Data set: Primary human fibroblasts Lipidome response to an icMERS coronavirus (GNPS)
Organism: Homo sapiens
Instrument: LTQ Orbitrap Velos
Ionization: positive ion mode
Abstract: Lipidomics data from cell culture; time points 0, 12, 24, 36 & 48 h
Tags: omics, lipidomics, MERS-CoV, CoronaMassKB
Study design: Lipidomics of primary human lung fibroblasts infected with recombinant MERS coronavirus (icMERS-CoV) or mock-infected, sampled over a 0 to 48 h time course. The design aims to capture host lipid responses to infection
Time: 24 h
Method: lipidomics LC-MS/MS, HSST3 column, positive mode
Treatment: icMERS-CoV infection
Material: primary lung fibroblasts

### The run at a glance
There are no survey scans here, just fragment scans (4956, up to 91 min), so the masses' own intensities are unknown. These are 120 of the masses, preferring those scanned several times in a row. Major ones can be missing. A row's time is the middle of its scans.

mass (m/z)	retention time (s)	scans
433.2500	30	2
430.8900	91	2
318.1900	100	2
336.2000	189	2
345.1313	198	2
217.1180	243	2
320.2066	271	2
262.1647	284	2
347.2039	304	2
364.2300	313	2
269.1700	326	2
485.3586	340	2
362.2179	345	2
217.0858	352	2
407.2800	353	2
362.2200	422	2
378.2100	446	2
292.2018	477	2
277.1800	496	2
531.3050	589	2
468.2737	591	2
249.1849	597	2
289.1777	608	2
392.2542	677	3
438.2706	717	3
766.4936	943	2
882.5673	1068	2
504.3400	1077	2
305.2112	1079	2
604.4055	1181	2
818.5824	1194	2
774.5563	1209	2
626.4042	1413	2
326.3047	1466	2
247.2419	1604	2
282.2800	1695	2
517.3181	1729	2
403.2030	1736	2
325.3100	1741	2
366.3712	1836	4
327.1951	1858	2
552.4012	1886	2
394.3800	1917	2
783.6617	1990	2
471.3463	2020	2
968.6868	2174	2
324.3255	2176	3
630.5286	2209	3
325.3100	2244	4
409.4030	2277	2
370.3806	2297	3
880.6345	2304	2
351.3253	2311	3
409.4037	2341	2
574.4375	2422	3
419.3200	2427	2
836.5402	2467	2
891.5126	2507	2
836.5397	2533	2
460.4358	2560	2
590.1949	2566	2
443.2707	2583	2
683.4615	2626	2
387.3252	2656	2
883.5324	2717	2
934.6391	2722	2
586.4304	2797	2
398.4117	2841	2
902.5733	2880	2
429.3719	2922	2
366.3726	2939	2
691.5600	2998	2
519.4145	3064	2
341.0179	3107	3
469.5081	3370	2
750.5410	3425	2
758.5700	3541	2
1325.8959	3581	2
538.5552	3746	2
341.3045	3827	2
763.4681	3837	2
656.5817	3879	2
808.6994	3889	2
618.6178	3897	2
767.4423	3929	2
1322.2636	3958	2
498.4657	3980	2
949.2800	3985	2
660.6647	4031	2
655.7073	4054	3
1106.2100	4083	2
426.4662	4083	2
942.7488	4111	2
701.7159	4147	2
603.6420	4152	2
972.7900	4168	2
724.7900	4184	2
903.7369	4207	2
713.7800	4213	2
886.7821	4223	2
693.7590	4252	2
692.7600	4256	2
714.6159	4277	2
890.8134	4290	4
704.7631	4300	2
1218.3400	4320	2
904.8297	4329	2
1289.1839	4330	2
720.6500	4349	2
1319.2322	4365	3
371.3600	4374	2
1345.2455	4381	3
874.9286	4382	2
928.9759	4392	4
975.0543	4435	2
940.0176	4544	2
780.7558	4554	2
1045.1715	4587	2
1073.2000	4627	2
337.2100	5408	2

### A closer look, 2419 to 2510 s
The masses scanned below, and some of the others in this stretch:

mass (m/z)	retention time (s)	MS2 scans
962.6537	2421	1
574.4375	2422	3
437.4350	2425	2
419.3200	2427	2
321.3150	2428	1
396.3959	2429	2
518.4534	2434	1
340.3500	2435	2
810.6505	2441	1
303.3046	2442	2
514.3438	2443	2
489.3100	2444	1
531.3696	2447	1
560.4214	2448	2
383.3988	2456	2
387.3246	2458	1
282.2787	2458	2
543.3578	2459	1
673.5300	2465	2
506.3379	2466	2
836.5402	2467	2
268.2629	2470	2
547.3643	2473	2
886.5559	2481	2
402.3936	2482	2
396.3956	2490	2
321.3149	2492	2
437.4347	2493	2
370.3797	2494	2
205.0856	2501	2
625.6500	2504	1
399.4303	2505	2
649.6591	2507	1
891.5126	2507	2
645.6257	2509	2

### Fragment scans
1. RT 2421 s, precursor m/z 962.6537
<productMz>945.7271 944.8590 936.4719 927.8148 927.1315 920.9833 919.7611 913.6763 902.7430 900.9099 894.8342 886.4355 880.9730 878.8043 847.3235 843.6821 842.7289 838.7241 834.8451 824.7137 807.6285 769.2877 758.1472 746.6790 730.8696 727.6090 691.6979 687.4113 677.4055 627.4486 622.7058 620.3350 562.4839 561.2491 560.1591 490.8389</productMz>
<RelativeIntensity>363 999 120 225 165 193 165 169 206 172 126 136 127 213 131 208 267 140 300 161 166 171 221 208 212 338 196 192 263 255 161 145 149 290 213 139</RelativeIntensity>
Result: Ion formula probably C58H94NO6P2+. Another ion of the same compound would help confirm this. Some main peaks are unassigned, so the spectrum may be mixed.

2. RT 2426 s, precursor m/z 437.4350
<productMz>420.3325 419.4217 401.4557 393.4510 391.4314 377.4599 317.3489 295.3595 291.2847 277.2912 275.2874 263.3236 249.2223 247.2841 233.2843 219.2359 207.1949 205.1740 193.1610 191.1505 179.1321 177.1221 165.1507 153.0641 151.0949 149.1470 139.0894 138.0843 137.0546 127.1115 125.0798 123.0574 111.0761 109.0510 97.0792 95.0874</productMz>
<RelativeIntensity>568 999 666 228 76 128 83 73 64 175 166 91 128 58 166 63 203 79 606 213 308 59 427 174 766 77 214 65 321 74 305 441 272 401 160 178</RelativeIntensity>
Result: Ion formula probably C29H57O2+. Some main peaks are unassigned, so the spectrum may be mixed.

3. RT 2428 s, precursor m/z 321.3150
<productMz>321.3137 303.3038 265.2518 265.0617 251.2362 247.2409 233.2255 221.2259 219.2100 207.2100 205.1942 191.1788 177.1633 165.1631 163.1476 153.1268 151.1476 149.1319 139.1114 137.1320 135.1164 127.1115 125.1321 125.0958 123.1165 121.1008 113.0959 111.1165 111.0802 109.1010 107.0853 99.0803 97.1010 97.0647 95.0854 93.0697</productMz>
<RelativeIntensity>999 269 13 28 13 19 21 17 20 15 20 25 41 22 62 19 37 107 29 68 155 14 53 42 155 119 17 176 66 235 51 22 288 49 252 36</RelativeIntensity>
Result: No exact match. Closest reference: Lactobacillic acid, CCCCCCC1CC1CCCCCCCCCC(=O)O ([M+H-H2O]+ 279.2682), shifted by +42.0470 (+C3H6). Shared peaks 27, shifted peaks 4. That gives C22H41O+.
Peak formulas, by exact mass: 321.3137: precursor | 303.3038: C22H39+ loss of H2O | 251.2362: C17H31O+ loss of C5H10 | 247.2409: C18H31+ loss of C4H10O | 233.2255: C17H29+ loss of C5H12O | 221.2259: C16H29+ loss of C6H12O | 219.2100: C16H27+ loss of C6H14O | 207.2100: C15H27+ loss of C7H14O | 205.1942: C15H25+ loss of C7H16O | 191.1788: C14H23+ loss of C8H18O | 177.1633: C13H21+ loss of C9H20O | 165.1631: C12H21+ loss of C10H20O | 163.1476: C12H19+ loss of C10H22O | 153.1268: C10H17O+ loss of C12H24 | 151.1476: C11H19+ loss of C11H22O | 149.1319: C11H17+ loss of C11H24O | 139.1114: C9H15O+ loss of C13H26 | 137.1320: C10H17+ loss of C12H24O | 135.1164: C10H15+ loss of C12H26O | 125.1321: C9H17+ loss of C13H24O | 125.0958: C8H13O+ loss of C14H28 | 123.1165: C9H15+ loss of C13H26O | 121.1008: C9H13+ | 113.0959: C7H13O+ | 111.1165: C8H15+ | 111.0802: C7H11O+ | 109.1010: C8H13+ | 107.0853: C8H11+ | 99.0803: C6H11O+ | 97.1010: C7H13+ | 97.0647: C6H9O+ | 95.0854: C7H11+ | 93.0697: C7H9+

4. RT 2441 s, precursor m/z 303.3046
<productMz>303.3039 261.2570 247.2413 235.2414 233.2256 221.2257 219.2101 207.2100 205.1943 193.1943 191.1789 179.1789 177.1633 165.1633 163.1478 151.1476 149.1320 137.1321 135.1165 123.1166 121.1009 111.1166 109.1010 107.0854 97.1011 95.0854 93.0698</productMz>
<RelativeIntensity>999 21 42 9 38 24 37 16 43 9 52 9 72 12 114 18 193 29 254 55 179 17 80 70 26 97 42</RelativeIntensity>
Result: Composition C22H39+; not identified further.
Peak formulas, by exact mass: 303.3039: precursor | 261.2570: C19H33+ loss of C3H6 | 247.2413: C18H31+ loss of C4H8 | 233.2256: C17H29+ loss of C5H10 | 221.2257: C16H29+ loss of C6H10 | 219.2101: C16H27+ loss of C6H12 | 207.2100: C15H27+ loss of C7H12 | 205.1943: C15H25+ loss of C7H14 | 191.1789: C14H23+ loss of C8H16 | 177.1633: C13H21+ loss of C9H18 | 165.1633: C12H21+ loss of C10H18 | 163.1478: C12H19+ loss of C10H20 | 151.1476: C11H19+ loss of C11H20 | 149.1320: C11H17+ loss of C11H22 | 137.1321: C10H17+ loss of C12H22 | 135.1165: C10H15+ loss of C12H24 | 123.1166: C9H15+ loss of C13H24 | 121.1009: C9H13+ loss of C13H26 | 111.1166: C8H15+ loss of C14H24 | 109.1010: C8H13+ loss of C14H26 | 107.0854: C8H11+ loss of C14H28 | 97.1011: C7H13+ | 95.0854: C7H11+ | 93.0698: C7H9+
Ranked candidates for C22H38 [M+H]+: CCC=CCC=CCC=CCC=CCCCCCCCCC (in silico) 0.11 | not listed 0.89

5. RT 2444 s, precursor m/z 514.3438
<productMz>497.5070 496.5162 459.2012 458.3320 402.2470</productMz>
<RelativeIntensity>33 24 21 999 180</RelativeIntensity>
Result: Ion formula probably C31H49NO3P+. Another ion of the same compound would help confirm this.

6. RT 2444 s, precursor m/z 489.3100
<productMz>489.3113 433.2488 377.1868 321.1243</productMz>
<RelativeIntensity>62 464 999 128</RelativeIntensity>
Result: Likely formula C29H45O4P ([M+H]+, ion C29H46O4P+).
Peak formulas, by exact mass: 489.3113: precursor | 433.2488: C25H38O4P+ loss of C4H8 | 377.1868: C21H30O4P+ loss of C8H16 | 321.1243: C17H22O4P+ loss of C12H24
Ranked candidates for C29H45O4P [M+H]+: bis(2,4-ditert-butylphenyl) methyl phosphate, COP(=O)(Oc1ccc(C(C)(C)C)cc1C(C)(C)C)Oc1ccc(C(C)(C)C)cc1C(C)(C)C 0.20 | not listed 0.80

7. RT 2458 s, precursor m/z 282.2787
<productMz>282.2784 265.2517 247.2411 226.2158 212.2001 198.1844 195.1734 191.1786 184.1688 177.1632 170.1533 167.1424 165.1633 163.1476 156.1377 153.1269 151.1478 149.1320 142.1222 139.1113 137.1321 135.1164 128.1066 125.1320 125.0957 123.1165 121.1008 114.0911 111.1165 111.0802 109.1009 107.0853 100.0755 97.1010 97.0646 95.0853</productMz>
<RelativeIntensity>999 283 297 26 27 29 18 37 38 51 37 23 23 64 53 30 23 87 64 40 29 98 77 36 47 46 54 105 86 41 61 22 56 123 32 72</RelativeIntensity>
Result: A weak lead: FA 18:1 amide, C18H35NO, [M+H]+.
Peak formulas, by exact mass: 282.2784: precursor | 265.2517: C18H33O+ loss of NH3 | 247.2411: C18H31+ loss of H2O + NH3 | 226.2158: C14H28NO+ loss of C4H8 | 212.2001: C13H26NO+ loss of C5H10 | 198.1844: C12H24NO+ loss of C6H12 | 195.1734: C13H23O+ loss of C5H13N | 184.1688: C11H22NO+ loss of C7H14 | 170.1533: C10H20NO+ loss of C8H16 | 167.1424: C11H19O+ loss of C7H17N | 165.1633: C12H21+ loss of C6H15NO | 156.1377: C9H18NO+ loss of C9H18 | 153.1269: C10H17O+ loss of C8H19N | 151.1478: C11H19+ loss of C7H17NO | 149.1320: C11H17+ | 142.1222: C8H16NO+ loss of C10H20 | 139.1113: C9H15O+ loss of C9H21N | 137.1321: C10H17+ loss of C8H19NO | 135.1164: C10H15+ | 128.1066: C7H14NO+ loss of C11H22 | 125.1320: C9H17+ loss of C9H19NO | 125.0957: C8H13O+ loss of C10H23N | 123.1165: C9H15+ loss of C9H21NO | 121.1008: C9H13+ | 114.0911: C6H12NO+ loss of C12H24 | 111.1165: C8H15+ loss of C10H21NO | 111.0802: C7H11O+ loss of C11H25N | 109.1009: C8H13+ loss of C10H23NO | 107.0853: C8H11+ | 100.0755: C5H10NO+ loss of C13H26 | 97.1010: C7H13+ loss of C11H23NO | 97.0646: C6H9O+ loss of C12H27N | 95.0853: C7H11+ loss of C11H25NO

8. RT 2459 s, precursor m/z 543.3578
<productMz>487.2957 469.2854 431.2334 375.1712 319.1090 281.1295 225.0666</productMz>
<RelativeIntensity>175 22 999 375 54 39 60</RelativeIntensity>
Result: Likely formula C33H51O4P ([M+H]+, ion C33H52O4P+).
Peak formulas, by exact mass: 487.2957: C29H44O4P+ loss of C4H8 | 431.2334: C25H36O4P+ loss of C8H16 | 375.1712: C21H28O4P+ loss of C12H24 | 319.1090: C17H20O4P+ | 225.0666: C11H14O3P+

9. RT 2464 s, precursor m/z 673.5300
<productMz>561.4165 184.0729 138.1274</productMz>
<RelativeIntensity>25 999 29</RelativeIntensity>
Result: Fragments are those of a sphingomyelin. Mass fits SM 32:2;O2, C37H73N2O6P, as [M+H]+.
Peak formulas, by exact mass: 184.0729: C5H15NO4P+

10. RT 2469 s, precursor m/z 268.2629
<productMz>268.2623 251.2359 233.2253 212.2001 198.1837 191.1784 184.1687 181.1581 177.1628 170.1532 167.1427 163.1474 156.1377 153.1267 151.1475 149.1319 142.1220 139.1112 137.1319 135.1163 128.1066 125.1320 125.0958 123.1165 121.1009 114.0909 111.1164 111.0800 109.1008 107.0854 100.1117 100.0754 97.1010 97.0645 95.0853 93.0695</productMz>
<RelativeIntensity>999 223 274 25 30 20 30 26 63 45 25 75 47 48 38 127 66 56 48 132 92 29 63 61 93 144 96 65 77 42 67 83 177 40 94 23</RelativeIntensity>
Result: Likely the lipid FA 17:1 amide (C17H33NO, [M+H]+).
Peak formulas, by exact mass: 268.2623: precursor | 251.2359: C17H31O+ loss of NH3 | 233.2253: C17H29+ loss of H2O + NH3 | 212.2001: C13H26NO+ loss of C4H8 | 198.1837: C12H24NO+ loss of C5H10 | 191.1784: C14H23+ | 184.1687: C11H22NO+ loss of C6H12 | 181.1581: C12H21O+ loss of C5H13N | 170.1532: C10H20NO+ loss of C7H14 | 167.1427: C11H19O+ loss of C6H15N | 156.1377: C9H18NO+ loss of C8H16 | 153.1267: C10H17O+ loss of C7H17N | 151.1475: C11H19+ loss of C6H15NO | 142.1220: C8H16NO+ loss of C9H18 | 139.1112: C9H15O+ loss of C8H19N | 137.1319: C10H17+ loss of C7H17NO | 135.1163: C10H15+ | 128.1066: C7H14NO+ loss of C10H20 | 125.1320: C9H17+ loss of C8H17NO | 125.0958: C8H13O+ loss of C9H21N | 123.1165: C9H15+ loss of C8H19NO | 121.1009: C9H13+ | 114.0909: C6H12NO+ loss of C11H22 | 111.1164: C8H15+ loss of C9H19NO | 111.0800: C7H11O+ loss of C10H23N | 109.1008: C8H13+ loss of C9H21NO | 107.0854: C8H11+ | 100.1117: C6H14N+ loss of C11H20O | 100.0754: C5H10NO+ loss of C12H24 | 97.1010: C7H13+ loss of C10H21NO | 97.0645: C6H9O+ loss of C11H25N | 95.0853: C7H11+ loss of C10H23NO | 93.0695: C7H9+

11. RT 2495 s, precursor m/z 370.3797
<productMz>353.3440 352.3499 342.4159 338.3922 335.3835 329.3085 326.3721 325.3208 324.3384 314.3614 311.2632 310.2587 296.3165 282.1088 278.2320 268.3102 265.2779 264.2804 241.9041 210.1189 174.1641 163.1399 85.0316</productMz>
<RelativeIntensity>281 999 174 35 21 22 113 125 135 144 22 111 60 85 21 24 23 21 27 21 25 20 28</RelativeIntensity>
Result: Losses from the precursor: C2H7N to 325.3208, C2H6O to 324.3384. Formula: undetermined. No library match.

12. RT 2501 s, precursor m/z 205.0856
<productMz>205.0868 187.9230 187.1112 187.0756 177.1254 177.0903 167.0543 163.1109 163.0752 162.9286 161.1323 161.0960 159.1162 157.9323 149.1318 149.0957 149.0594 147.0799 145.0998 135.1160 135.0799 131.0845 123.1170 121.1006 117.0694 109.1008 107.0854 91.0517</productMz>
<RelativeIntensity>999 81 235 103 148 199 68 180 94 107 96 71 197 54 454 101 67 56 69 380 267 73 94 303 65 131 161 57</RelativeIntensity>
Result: Composition C12H13O3+; not identified further.

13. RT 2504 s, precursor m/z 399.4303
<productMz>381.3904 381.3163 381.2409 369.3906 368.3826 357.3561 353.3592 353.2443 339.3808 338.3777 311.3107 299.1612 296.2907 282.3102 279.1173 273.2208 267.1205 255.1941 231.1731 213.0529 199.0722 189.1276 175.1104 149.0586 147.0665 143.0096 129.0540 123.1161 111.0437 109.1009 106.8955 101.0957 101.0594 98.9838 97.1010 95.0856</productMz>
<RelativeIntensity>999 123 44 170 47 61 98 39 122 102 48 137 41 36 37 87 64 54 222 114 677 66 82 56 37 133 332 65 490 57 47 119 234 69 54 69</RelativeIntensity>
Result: Low-mass fragments fit 123.1161 C9H15+, 109.1009 C8H13+, 97.1010 C7H13+, 95.0856 C7H11+. Formula: undetermined. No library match.

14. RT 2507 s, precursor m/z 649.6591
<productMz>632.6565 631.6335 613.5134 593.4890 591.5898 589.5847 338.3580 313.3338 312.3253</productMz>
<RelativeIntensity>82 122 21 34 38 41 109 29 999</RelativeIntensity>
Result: Ion formula probably C42H85N2O2+.
Peak formulas, by exact mass: 312.3253: C20H42NO+

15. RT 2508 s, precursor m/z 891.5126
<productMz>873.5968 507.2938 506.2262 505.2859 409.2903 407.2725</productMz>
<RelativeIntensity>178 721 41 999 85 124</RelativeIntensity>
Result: Likely formula C50H77O10P ([M+Na]+, ion C50H77NaO10P+). This scan alone may not settle the call.

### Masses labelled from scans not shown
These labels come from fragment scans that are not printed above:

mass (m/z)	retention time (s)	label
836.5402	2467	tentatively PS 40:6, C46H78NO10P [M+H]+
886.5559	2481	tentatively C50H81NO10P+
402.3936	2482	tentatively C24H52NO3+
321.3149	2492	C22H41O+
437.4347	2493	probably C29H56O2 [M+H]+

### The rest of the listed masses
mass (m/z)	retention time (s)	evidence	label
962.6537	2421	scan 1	tentatively C58H94NO6P2+ (the spectrum may be mixed)
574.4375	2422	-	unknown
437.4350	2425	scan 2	tentatively C29H57O2+ (the spectrum may be mixed)
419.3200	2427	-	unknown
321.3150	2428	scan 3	C22H41O+
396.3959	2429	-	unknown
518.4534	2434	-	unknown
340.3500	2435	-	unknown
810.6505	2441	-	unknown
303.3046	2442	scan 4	C22H39+
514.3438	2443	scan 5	tentatively C31H49NO3P+
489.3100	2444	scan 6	probably C29H45O4P [M+H]+
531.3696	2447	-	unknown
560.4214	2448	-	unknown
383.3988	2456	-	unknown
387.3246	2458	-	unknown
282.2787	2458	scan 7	tentatively FA 18:1 amide, C18H35NO [M+H]+, usually a lab contaminant
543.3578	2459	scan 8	probably C33H51O4P [M+H]+
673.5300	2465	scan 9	SM 32:2;O2, C37H73N2O6P [M+H]+
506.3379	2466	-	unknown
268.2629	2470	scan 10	likely FA 17:1 amide, C17H33NO [M+H]+, usually a lab contaminant
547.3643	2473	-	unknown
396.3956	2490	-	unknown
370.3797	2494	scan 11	unknown
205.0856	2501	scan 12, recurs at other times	probably C12H13O3+ (perhaps background, or a peak's tail)
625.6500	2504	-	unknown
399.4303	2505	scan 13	unknown
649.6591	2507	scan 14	tentatively C42H85N2O2+
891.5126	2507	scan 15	probably C50H77O10P [M+Na]+
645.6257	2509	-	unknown